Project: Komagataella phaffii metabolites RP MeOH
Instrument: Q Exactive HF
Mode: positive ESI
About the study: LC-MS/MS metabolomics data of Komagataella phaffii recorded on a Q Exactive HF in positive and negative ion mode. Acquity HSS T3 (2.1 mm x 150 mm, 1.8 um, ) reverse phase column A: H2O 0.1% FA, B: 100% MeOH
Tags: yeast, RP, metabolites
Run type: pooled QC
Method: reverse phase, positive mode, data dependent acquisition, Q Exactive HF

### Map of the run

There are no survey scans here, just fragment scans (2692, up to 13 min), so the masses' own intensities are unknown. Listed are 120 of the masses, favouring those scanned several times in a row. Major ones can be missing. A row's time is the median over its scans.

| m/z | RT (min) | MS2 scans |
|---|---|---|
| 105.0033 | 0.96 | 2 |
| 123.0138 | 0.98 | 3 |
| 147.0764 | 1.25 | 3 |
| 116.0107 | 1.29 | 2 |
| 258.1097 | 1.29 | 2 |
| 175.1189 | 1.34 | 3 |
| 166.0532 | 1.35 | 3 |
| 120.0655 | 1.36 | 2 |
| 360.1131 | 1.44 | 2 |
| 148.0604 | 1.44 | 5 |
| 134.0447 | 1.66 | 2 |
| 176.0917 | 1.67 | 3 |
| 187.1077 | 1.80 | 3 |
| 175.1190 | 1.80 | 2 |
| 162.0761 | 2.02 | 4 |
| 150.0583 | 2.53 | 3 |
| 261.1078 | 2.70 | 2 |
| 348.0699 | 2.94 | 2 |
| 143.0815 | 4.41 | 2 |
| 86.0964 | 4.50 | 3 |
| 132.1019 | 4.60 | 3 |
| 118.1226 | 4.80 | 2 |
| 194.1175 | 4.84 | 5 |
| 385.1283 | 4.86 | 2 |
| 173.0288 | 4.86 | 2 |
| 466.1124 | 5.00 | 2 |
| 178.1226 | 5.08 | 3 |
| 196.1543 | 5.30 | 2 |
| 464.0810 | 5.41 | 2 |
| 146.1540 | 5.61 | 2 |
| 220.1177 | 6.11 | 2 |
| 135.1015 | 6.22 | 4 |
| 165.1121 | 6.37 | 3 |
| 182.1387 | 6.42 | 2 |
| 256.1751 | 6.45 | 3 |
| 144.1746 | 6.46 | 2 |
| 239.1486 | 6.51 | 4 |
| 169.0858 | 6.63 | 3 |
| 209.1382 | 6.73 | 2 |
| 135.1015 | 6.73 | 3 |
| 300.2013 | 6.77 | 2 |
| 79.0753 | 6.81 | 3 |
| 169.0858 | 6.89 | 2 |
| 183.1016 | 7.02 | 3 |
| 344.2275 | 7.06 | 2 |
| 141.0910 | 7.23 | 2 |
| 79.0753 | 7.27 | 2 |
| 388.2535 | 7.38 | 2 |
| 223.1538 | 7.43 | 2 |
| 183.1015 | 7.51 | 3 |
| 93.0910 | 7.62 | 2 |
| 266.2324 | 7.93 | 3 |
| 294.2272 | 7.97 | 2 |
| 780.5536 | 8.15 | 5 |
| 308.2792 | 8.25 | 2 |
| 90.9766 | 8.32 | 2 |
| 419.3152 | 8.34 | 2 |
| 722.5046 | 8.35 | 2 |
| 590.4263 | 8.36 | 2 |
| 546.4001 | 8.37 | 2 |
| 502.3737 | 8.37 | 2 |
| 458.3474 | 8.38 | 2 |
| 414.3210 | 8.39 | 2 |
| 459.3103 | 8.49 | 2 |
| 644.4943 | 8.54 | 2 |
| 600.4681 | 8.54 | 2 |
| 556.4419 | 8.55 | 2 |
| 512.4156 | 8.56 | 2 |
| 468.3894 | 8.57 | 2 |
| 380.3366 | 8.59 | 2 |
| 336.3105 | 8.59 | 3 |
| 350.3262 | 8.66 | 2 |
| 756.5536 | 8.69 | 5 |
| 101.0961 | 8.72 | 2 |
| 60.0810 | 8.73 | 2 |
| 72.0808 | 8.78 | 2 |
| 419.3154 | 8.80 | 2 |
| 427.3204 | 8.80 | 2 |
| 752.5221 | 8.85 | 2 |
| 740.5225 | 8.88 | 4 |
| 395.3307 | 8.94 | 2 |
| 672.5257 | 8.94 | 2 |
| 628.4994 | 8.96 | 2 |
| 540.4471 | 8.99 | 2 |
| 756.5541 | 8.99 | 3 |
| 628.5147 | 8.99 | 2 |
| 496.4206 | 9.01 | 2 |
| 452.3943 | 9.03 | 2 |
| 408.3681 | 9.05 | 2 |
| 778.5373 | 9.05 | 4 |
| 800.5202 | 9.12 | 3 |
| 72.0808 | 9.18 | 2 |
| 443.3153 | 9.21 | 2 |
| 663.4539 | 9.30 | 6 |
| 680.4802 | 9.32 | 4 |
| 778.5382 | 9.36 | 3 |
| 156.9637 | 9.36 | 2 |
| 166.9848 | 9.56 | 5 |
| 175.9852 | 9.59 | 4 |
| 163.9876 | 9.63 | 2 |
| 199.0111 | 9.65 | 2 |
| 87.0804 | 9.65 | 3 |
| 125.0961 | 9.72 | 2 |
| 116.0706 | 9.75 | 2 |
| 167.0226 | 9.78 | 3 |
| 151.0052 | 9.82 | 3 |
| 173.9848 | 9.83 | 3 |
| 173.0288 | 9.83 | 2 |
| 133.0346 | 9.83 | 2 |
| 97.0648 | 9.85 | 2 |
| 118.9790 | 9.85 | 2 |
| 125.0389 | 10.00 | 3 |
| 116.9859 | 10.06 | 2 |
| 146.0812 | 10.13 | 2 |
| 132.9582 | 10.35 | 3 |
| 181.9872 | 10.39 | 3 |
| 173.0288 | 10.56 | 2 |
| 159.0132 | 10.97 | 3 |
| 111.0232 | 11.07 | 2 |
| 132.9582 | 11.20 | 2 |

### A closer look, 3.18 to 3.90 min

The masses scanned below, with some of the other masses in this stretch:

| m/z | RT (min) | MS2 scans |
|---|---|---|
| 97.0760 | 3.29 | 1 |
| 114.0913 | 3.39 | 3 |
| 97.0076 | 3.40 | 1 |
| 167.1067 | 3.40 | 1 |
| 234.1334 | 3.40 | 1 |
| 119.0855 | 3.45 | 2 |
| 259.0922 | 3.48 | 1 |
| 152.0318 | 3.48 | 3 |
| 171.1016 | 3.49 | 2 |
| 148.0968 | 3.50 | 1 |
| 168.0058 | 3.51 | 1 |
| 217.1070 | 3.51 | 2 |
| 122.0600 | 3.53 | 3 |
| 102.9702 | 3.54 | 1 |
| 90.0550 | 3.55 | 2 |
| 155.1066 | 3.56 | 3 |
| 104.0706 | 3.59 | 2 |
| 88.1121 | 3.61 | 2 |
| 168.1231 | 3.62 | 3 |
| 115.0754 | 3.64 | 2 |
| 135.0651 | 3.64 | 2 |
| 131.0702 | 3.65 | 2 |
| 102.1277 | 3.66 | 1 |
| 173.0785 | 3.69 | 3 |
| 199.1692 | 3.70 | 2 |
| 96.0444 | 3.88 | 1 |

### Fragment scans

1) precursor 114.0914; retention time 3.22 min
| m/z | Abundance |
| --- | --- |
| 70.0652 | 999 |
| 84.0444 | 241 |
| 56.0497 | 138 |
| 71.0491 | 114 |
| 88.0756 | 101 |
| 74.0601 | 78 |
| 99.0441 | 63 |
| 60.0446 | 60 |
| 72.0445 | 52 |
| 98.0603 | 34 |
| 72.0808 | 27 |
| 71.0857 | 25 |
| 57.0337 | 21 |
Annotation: Composition C6H12NO+; not identified further. Confidence 1.00.
Peak formulas, by exact mass:
56.0497 C3H6N+
60.0446 C2H6NO+
70.0652 C4H8N+
71.0491 C4H7O+
72.0445 C3H6NO+
74.0601 C3H8NO+
84.0444 C4H6NO+
88.0756 C4H10NO+

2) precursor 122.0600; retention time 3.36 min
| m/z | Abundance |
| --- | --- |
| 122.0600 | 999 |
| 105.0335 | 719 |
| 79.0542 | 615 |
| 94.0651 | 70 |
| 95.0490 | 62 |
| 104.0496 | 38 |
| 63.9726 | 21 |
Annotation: Composition C7H8NO+; not identified further. Confidence 1.00. Likely class: Benzene and substituted derivatives.
Peak formulas, by exact mass:
79.0542 C6H7+
94.0651 C6H8N+
95.0490 C6H7O+
104.0496 C7H6N+
105.0335 C7H5O+
122.0600 C7H8NO+ precursor

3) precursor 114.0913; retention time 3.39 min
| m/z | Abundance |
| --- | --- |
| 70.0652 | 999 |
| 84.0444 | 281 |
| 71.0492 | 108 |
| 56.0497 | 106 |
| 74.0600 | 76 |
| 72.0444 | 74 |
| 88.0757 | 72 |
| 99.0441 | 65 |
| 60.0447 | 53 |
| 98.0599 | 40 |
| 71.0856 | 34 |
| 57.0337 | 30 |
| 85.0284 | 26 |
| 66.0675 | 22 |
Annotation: Likely formula C6H11NO ([M+H]+, ion C6H12NO+). Confidence 0.82.
Peak formulas, by exact mass:
56.0497 C3H6N+
60.0447 C2H6NO+
70.0652 C4H8N+
71.0492 C4H7O+
72.0444 C3H6NO+
74.0600 C3H8NO+
84.0444 C4H6NO+
88.0757 C4H10NO+
98.0599 C5H8NO+

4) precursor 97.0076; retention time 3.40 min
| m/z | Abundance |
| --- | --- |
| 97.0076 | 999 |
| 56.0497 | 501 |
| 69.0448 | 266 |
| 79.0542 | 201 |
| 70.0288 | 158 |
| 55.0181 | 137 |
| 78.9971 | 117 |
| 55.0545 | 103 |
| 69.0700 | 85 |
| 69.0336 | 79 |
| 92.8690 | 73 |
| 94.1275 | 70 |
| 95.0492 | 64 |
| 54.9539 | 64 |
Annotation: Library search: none. No confident formula. Mass differences fit H2O to 78.9971.

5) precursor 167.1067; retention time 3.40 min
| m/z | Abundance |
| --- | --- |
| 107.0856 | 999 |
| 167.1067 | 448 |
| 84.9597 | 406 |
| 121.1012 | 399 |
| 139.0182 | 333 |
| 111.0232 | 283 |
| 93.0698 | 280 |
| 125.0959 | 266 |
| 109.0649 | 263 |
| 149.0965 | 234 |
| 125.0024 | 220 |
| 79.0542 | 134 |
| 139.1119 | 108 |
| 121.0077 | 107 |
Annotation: Composition C10H15O2+; not identified further. Confidence 0.99.
Peak formulas, by exact mass:
79.0542 C6H7+
93.0698 C7H9+
107.0856 C8H11+
109.0649 C7H9O+
121.1012 C9H13+
125.0959 C8H13O+
139.1119 C9H15O+
149.0965 C10H13O+
167.1067 C10H15O2+ precursor

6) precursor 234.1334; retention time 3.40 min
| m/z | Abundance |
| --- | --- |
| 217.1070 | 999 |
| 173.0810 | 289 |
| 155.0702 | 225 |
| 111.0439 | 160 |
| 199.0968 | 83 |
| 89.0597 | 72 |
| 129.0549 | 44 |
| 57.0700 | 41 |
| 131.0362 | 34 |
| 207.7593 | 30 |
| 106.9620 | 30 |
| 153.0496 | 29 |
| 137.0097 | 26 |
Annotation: Composition C10H20NO5+; not identified further. Confidence 1.00.
Peak formulas, by exact mass:
57.0700 C4H9+
89.0597 C4H9O2+
111.0439 C6H7O2+
129.0549 C6H9O3+
155.0702 C8H11O3+
173.0810 C8H13O4+
199.0968 C10H15O4+
217.1070 C10H17O5+

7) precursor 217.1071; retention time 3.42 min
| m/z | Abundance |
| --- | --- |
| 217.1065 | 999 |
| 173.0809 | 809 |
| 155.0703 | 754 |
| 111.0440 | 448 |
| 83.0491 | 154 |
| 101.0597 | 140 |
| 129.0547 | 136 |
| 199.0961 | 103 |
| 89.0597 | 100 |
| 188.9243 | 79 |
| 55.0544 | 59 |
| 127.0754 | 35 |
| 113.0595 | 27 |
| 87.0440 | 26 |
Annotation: Composition C10H17O5+; not identified further. Confidence 0.99.
Peak formulas, by exact mass:
55.0544 C4H7+
83.0491 C5H7O+
89.0597 C4H9O2+
101.0597 C5H9O2+
111.0440 C6H7O2+
127.0754 C7H11O2+
129.0547 C6H9O3+
155.0703 C8H11O3+
173.0809 C8H13O4+
199.0961 C10H15O4+
217.1065 C10H17O5+ precursor

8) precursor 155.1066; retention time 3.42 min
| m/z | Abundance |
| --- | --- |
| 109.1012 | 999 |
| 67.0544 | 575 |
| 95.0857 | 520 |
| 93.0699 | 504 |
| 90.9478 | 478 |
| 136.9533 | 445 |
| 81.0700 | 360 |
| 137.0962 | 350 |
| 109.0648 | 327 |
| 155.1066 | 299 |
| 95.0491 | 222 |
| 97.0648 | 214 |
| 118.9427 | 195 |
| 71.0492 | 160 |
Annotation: Likely formula C9H14O2 ([M+H]+, ion C9H15O2+). Confidence 0.80.
Peak formulas, by exact mass:
67.0544 C5H7+
71.0492 C4H7O+
81.0700 C6H9+
93.0699 C7H9+
95.0491 C6H7O+
95.0857 C7H11+
97.0648 C6H9O+
109.0648 C7H9O+
109.1012 C8H13+
137.0962 C9H13O+
155.1066 C9H15O2+ precursor
Structure candidates for C9H14O2 [M+H]+, most likely first:
5-pent-1-enyloxolan-2-one, CCCC=CC1CCC(=O)O1 (0.10)
something else (0.90)

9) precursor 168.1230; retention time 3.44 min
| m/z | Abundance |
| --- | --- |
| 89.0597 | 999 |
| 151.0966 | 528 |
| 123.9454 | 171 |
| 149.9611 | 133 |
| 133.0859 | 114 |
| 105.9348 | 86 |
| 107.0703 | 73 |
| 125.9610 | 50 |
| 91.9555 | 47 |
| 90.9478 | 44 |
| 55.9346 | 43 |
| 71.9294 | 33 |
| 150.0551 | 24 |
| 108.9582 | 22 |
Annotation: Likely formula C6H14O4 ([M+NH4]+, ion C6H18NO4+). Confidence 1.00. Likely class: Organooxygen compounds.
Peak formulas, by exact mass:
89.0597 C4H9O2+
107.0703 C4H11O3+
133.0859 C6H13O3+
151.0966 C6H15O4+
Structure candidates for C6H14O4 [M+NH4]+, most likely first:
Triethylene glycol, OCCOCCOCCO (0.50)
something else (0.50)

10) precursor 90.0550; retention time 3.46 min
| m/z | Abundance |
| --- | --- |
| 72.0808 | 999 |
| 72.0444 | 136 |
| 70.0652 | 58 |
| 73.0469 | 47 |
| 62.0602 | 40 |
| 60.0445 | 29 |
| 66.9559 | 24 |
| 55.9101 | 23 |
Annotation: Composition C3H8NO2+; not identified further.

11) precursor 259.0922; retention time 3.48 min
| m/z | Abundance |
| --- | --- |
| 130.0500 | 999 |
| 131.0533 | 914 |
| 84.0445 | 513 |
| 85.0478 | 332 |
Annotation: Tentatively Pyroglutamic acid, O=C1CCC(C(=O)O)N1 (C5H7NO3, [2M+H]+). Confidence 0.61. Likely class: Carboxylic acids and derivatives. This ion alone may not settle the call.
Peak formulas, by exact mass:
84.0445 C4H6NO+
130.0500 C5H8NO3+

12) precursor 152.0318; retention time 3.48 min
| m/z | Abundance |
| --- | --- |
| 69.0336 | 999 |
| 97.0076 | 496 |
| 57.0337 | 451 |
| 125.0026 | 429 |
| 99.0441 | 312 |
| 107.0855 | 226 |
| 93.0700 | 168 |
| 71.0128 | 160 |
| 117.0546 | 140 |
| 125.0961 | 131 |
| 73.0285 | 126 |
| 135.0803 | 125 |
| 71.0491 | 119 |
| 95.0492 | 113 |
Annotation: Appears at about the same time as scan 11, and the two masses fit one molecule, C5H7NO3, as [2M+H]+ there and [M+Na]+ here. Tentatively Pyroglutamic acid, O=C1CCC(C(=O)O)N1 (C5H7NO3, [M+Na]+). Confidence 0.63. Likely class: Carboxylic acids and derivatives. This ion alone may not settle the call.
Peak formulas, by exact mass:
57.0337 C3H5O+
69.0336 C4H5O+
71.0128 C3H3O2+
71.0491 C4H7O+
73.0285 C3H5O2+
99.0441 C5H7O2+

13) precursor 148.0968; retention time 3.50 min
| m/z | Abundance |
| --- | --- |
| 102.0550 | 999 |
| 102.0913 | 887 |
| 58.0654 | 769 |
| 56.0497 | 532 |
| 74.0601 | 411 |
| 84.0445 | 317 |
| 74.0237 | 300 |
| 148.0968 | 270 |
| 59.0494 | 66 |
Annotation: Composition C6H14NO3+; not identified further. Confidence 1.00.
Peak formulas, by exact mass:
56.0497 C3H6N+
58.0654 C3H8N+
59.0494 C3H7O+
74.0237 C2H4NO2+
74.0601 C3H8NO+
84.0445 C4H6NO+
102.0550 C4H8NO2+
102.0913 C5H12NO+
148.0968 C6H14NO3+ precursor

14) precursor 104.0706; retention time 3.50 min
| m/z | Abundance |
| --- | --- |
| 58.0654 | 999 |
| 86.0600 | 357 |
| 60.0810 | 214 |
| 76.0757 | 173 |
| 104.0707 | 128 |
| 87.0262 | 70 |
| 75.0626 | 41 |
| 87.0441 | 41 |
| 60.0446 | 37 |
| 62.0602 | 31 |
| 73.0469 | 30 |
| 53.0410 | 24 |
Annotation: Likely formula C4H9NO2 ([M+H]+, ion C4H10NO2+). Confidence 0.74.
Peak formulas, by exact mass:
58.0654 C3H8N+
60.0810 C3H10N+
76.0757 C3H10NO+
86.0600 C4H8NO+
87.0441 C4H7O2+
104.0707 C4H10NO2+ precursor

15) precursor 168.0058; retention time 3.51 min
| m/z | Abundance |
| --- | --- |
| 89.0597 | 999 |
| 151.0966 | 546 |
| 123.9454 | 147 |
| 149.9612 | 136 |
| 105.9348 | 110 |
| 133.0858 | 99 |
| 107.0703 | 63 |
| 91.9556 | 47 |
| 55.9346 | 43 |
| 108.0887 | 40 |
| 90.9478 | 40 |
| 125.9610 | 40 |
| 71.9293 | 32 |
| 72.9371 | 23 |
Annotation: Appears at about the same time as scan 11, and the two masses fit one molecule, C5H7NO3, as [2M+H]+ there and [M+K]+ here. So this ion is probably C5H7KNO3+.

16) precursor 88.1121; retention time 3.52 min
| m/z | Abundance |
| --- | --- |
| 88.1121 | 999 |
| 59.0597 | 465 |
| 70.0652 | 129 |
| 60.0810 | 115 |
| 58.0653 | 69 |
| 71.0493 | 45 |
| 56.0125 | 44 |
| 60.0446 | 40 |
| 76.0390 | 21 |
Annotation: Likely formula C5H13N ([M+H]+, ion C5H14N+).

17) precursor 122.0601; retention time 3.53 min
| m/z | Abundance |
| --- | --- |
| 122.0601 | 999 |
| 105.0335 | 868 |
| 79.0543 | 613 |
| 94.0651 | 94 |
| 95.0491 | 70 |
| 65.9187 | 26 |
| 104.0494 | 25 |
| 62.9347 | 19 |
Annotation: Composition C7H8NO+; not identified further. Confidence 1.00. Likely class: Benzene and substituted derivatives.
Peak formulas, by exact mass:
79.0543 C6H7+
94.0651 C6H8N+
95.0491 C6H7O+
105.0335 C7H5O+
122.0601 C7H8NO+ precursor

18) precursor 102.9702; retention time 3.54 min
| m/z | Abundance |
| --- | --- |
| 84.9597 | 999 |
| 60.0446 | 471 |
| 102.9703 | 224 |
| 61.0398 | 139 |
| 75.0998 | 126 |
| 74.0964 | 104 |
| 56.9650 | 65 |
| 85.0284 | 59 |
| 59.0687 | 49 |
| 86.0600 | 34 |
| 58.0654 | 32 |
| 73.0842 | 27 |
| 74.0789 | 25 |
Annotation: Reads as calcium adduct ion (CaC2H2NNa+). Confidence 0.59.

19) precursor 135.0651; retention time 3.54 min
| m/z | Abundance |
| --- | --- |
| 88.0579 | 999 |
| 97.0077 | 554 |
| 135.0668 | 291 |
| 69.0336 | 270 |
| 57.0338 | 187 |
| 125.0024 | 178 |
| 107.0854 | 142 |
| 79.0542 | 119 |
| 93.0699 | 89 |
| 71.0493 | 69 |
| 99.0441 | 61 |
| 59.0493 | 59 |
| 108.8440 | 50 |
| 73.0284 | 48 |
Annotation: Likely formula C5H10O4 ([M+H]+, ion C5H11O4+). Much of the strong signal is not assigned to this ion.

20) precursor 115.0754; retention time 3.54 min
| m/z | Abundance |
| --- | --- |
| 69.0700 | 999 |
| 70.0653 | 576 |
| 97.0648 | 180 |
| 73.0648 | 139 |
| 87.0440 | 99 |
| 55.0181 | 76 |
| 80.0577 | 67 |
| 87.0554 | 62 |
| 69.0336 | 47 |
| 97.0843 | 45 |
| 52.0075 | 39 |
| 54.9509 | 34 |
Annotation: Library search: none. No confident formula. Mass differences fit H2O to 97.0648, C2H2O to 73.0648, CH2O2 to 69.0700. Low-mass fragments fit 97.0648 C6H9O+, 87.0554 C3H7N2O+, 87.0440 C4H7O2+, 73.0648 C4H9O+, 70.0653 C4H8N+, 69.0700 C5H9+, 55.0181 C3H3O+. Commonly read as 70.0653 (proline immonium), though other structures fit.

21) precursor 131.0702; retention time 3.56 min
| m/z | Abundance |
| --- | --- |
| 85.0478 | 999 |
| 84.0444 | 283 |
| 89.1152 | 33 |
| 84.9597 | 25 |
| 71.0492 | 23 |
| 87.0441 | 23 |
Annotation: Likely formula C6H10O3 ([M+H]+, ion C6H11O3+). Much of the strong signal is not assigned to this ion.

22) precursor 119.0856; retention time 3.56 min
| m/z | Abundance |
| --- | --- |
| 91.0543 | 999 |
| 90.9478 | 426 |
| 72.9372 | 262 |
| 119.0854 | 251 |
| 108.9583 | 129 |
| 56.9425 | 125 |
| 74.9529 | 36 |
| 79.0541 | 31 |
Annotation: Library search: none. No confident formula. Mass differences fit C2H4 to 91.0543. Low-mass fragments fit 91.0543 C7H7+. Commonly read as 91.0543 (benzyl or tropylium), though other structures fit.

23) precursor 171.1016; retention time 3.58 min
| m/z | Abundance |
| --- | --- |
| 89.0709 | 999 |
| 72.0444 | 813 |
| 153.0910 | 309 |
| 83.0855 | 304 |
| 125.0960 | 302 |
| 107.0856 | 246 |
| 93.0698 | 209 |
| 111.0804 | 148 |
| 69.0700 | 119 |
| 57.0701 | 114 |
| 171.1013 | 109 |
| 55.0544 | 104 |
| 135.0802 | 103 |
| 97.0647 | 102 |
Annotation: Likely formula C9H14O3 ([M+H]+, ion C9H15O3+). Confidence 0.82.
Peak formulas, by exact mass:
55.0544 C4H7+
57.0701 C4H9+
69.0700 C5H9+
83.0855 C6H11+
93.0698 C7H9+
97.0647 C6H9O+
107.0856 C8H11+
111.0804 C7H11O+
125.0960 C8H13O+
135.0802 C9H11O+
153.0910 C9H13O2+
171.1013 C9H15O3+ precursor

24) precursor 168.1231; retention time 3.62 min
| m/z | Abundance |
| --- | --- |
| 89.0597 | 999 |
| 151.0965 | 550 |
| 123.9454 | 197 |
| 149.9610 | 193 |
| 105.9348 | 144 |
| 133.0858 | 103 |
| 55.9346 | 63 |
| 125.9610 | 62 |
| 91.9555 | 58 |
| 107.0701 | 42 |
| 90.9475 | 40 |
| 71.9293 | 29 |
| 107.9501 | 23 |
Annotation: Tentatively Triethylene glycol, OCCOCCOCCO or a related isomer (C6H14O4, [M+NH4]+). Confidence 0.51.
Peak formulas, by exact mass:
89.0597 C4H9O2+
107.0701 C4H11O3+
133.0858 C6H13O3+
151.0965 C6H15O4+
Structure candidates for C6H14O4 [M+NH4]+, most likely first:
Triethylene glycol, OCCOCCOCCO (0.32)
something else (0.68)

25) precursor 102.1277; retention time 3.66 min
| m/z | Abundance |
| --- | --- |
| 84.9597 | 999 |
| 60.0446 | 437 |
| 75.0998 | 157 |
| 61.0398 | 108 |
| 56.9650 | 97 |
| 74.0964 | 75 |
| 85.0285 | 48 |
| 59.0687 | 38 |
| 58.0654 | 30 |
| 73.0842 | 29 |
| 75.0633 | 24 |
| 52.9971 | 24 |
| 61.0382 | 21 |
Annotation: Tentative composition C6H16N+. Much of the strong signal is not assigned to this ion.

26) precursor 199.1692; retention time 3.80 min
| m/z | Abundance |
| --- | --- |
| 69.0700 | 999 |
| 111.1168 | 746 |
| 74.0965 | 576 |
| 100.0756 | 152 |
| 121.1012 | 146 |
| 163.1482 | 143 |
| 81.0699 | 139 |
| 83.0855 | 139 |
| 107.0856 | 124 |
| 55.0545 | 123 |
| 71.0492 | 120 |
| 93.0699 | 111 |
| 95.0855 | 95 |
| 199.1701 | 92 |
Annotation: Likely formula C12H22O2 ([M+H]+, ion C12H23O2+). Confidence 0.85.
Peak formulas, by exact mass:
55.0545 C4H7+
69.0700 C5H9+
71.0492 C4H7O+
81.0699 C6H9+
83.0855 C6H11+
93.0699 C7H9+
95.0855 C7H11+
107.0856 C8H11+
111.1168 C8H15+
121.1012 C9H13+
163.1482 C12H19+
199.1701 C12H23O2+ precursor

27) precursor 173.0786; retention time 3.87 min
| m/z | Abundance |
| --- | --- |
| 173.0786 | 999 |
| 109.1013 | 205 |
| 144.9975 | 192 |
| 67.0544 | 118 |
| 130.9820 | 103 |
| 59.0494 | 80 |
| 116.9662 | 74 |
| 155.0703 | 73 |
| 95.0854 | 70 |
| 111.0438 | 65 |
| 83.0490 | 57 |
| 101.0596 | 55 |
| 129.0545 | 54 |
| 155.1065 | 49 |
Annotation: Tentative composition C6H14NaO4+.

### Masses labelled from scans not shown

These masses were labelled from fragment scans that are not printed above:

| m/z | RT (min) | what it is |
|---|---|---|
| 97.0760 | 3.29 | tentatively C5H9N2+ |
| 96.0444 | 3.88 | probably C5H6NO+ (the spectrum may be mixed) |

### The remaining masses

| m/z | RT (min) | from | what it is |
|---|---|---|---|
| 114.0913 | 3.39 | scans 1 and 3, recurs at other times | probably C6H11NO [M+H]+ (perhaps background, or a peak's tail) |
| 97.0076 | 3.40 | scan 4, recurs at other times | unassigned (perhaps background, or a peak's tail) |
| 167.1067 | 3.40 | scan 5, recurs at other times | C10H15O2+ (perhaps background, or a peak's tail) |
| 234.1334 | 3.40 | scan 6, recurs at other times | C10H20NO5+ (perhaps background, or a peak's tail) |
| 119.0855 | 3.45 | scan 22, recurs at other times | unassigned (perhaps background, or a peak's tail) |
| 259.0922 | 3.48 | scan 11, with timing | probably [2M+H]+ of the molecule that gives 152.0318 (tentatively Pyroglutamic acid) |
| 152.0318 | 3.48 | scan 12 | tentatively Pyroglutamic acid, C5H7NO3 [M+Na]+ |
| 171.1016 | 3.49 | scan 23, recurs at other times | probably C9H14O3 [M+H]+ (perhaps background, or a peak's tail) |
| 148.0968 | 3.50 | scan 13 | C6H14NO3+ |
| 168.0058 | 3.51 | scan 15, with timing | probably [M+K]+ of the molecule that gives 152.0318 (tentatively Pyroglutamic acid) |
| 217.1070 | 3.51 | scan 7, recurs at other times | C10H17O5+ (perhaps background, or a peak's tail) |
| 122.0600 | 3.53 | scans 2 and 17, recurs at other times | C7H8NO+ (perhaps background, or a peak's tail) |
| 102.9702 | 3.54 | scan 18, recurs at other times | probably a calcium adduct ion (perhaps background, or a peak's tail) |
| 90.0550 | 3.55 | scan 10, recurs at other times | probably C3H8NO2+ (perhaps background, or a peak's tail) |
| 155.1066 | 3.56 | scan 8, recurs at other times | probably C9H14O2 [M+H]+ (perhaps background, or a peak's tail) |
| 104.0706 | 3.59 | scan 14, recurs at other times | probably C4H9NO2 [M+H]+ (perhaps background, or a peak's tail) |
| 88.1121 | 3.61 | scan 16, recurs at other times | probably C5H13N [M+H]+ (perhaps background, or a peak's tail) |
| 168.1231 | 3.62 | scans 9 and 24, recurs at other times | tentatively Triethylene glycol or an isomer, C6H14O4 [M+NH4]+, usually a lab contaminant (perhaps background, or a peak's tail) |
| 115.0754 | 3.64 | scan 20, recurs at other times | unassigned (perhaps background, or a peak's tail) |
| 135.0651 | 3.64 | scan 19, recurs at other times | probably C5H10O4 [M+H]+ (the spectrum may be mixed) (perhaps background, or a peak's tail) |
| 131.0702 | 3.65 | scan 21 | probably C6H10O3 [M+H]+ (the spectrum may be mixed) |
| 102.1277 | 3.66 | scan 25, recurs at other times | tentatively C6H16N+ (the spectrum may be mixed) (perhaps background, or a peak's tail) |
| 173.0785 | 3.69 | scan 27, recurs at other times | tentatively C6H14NaO4+ (perhaps background, or a peak's tail) |
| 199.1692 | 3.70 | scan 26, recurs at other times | probably C12H22O2 [M+H]+ (perhaps background, or a peak's tail) |

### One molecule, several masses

- At 3.48 min, 3 masses probably come from one molecule, tentatively Pyroglutamic acid (C5H7NO3): 152.0318 [M+Na]+, 168.0058 [M+K]+ and 259.0922 [2M+H]+.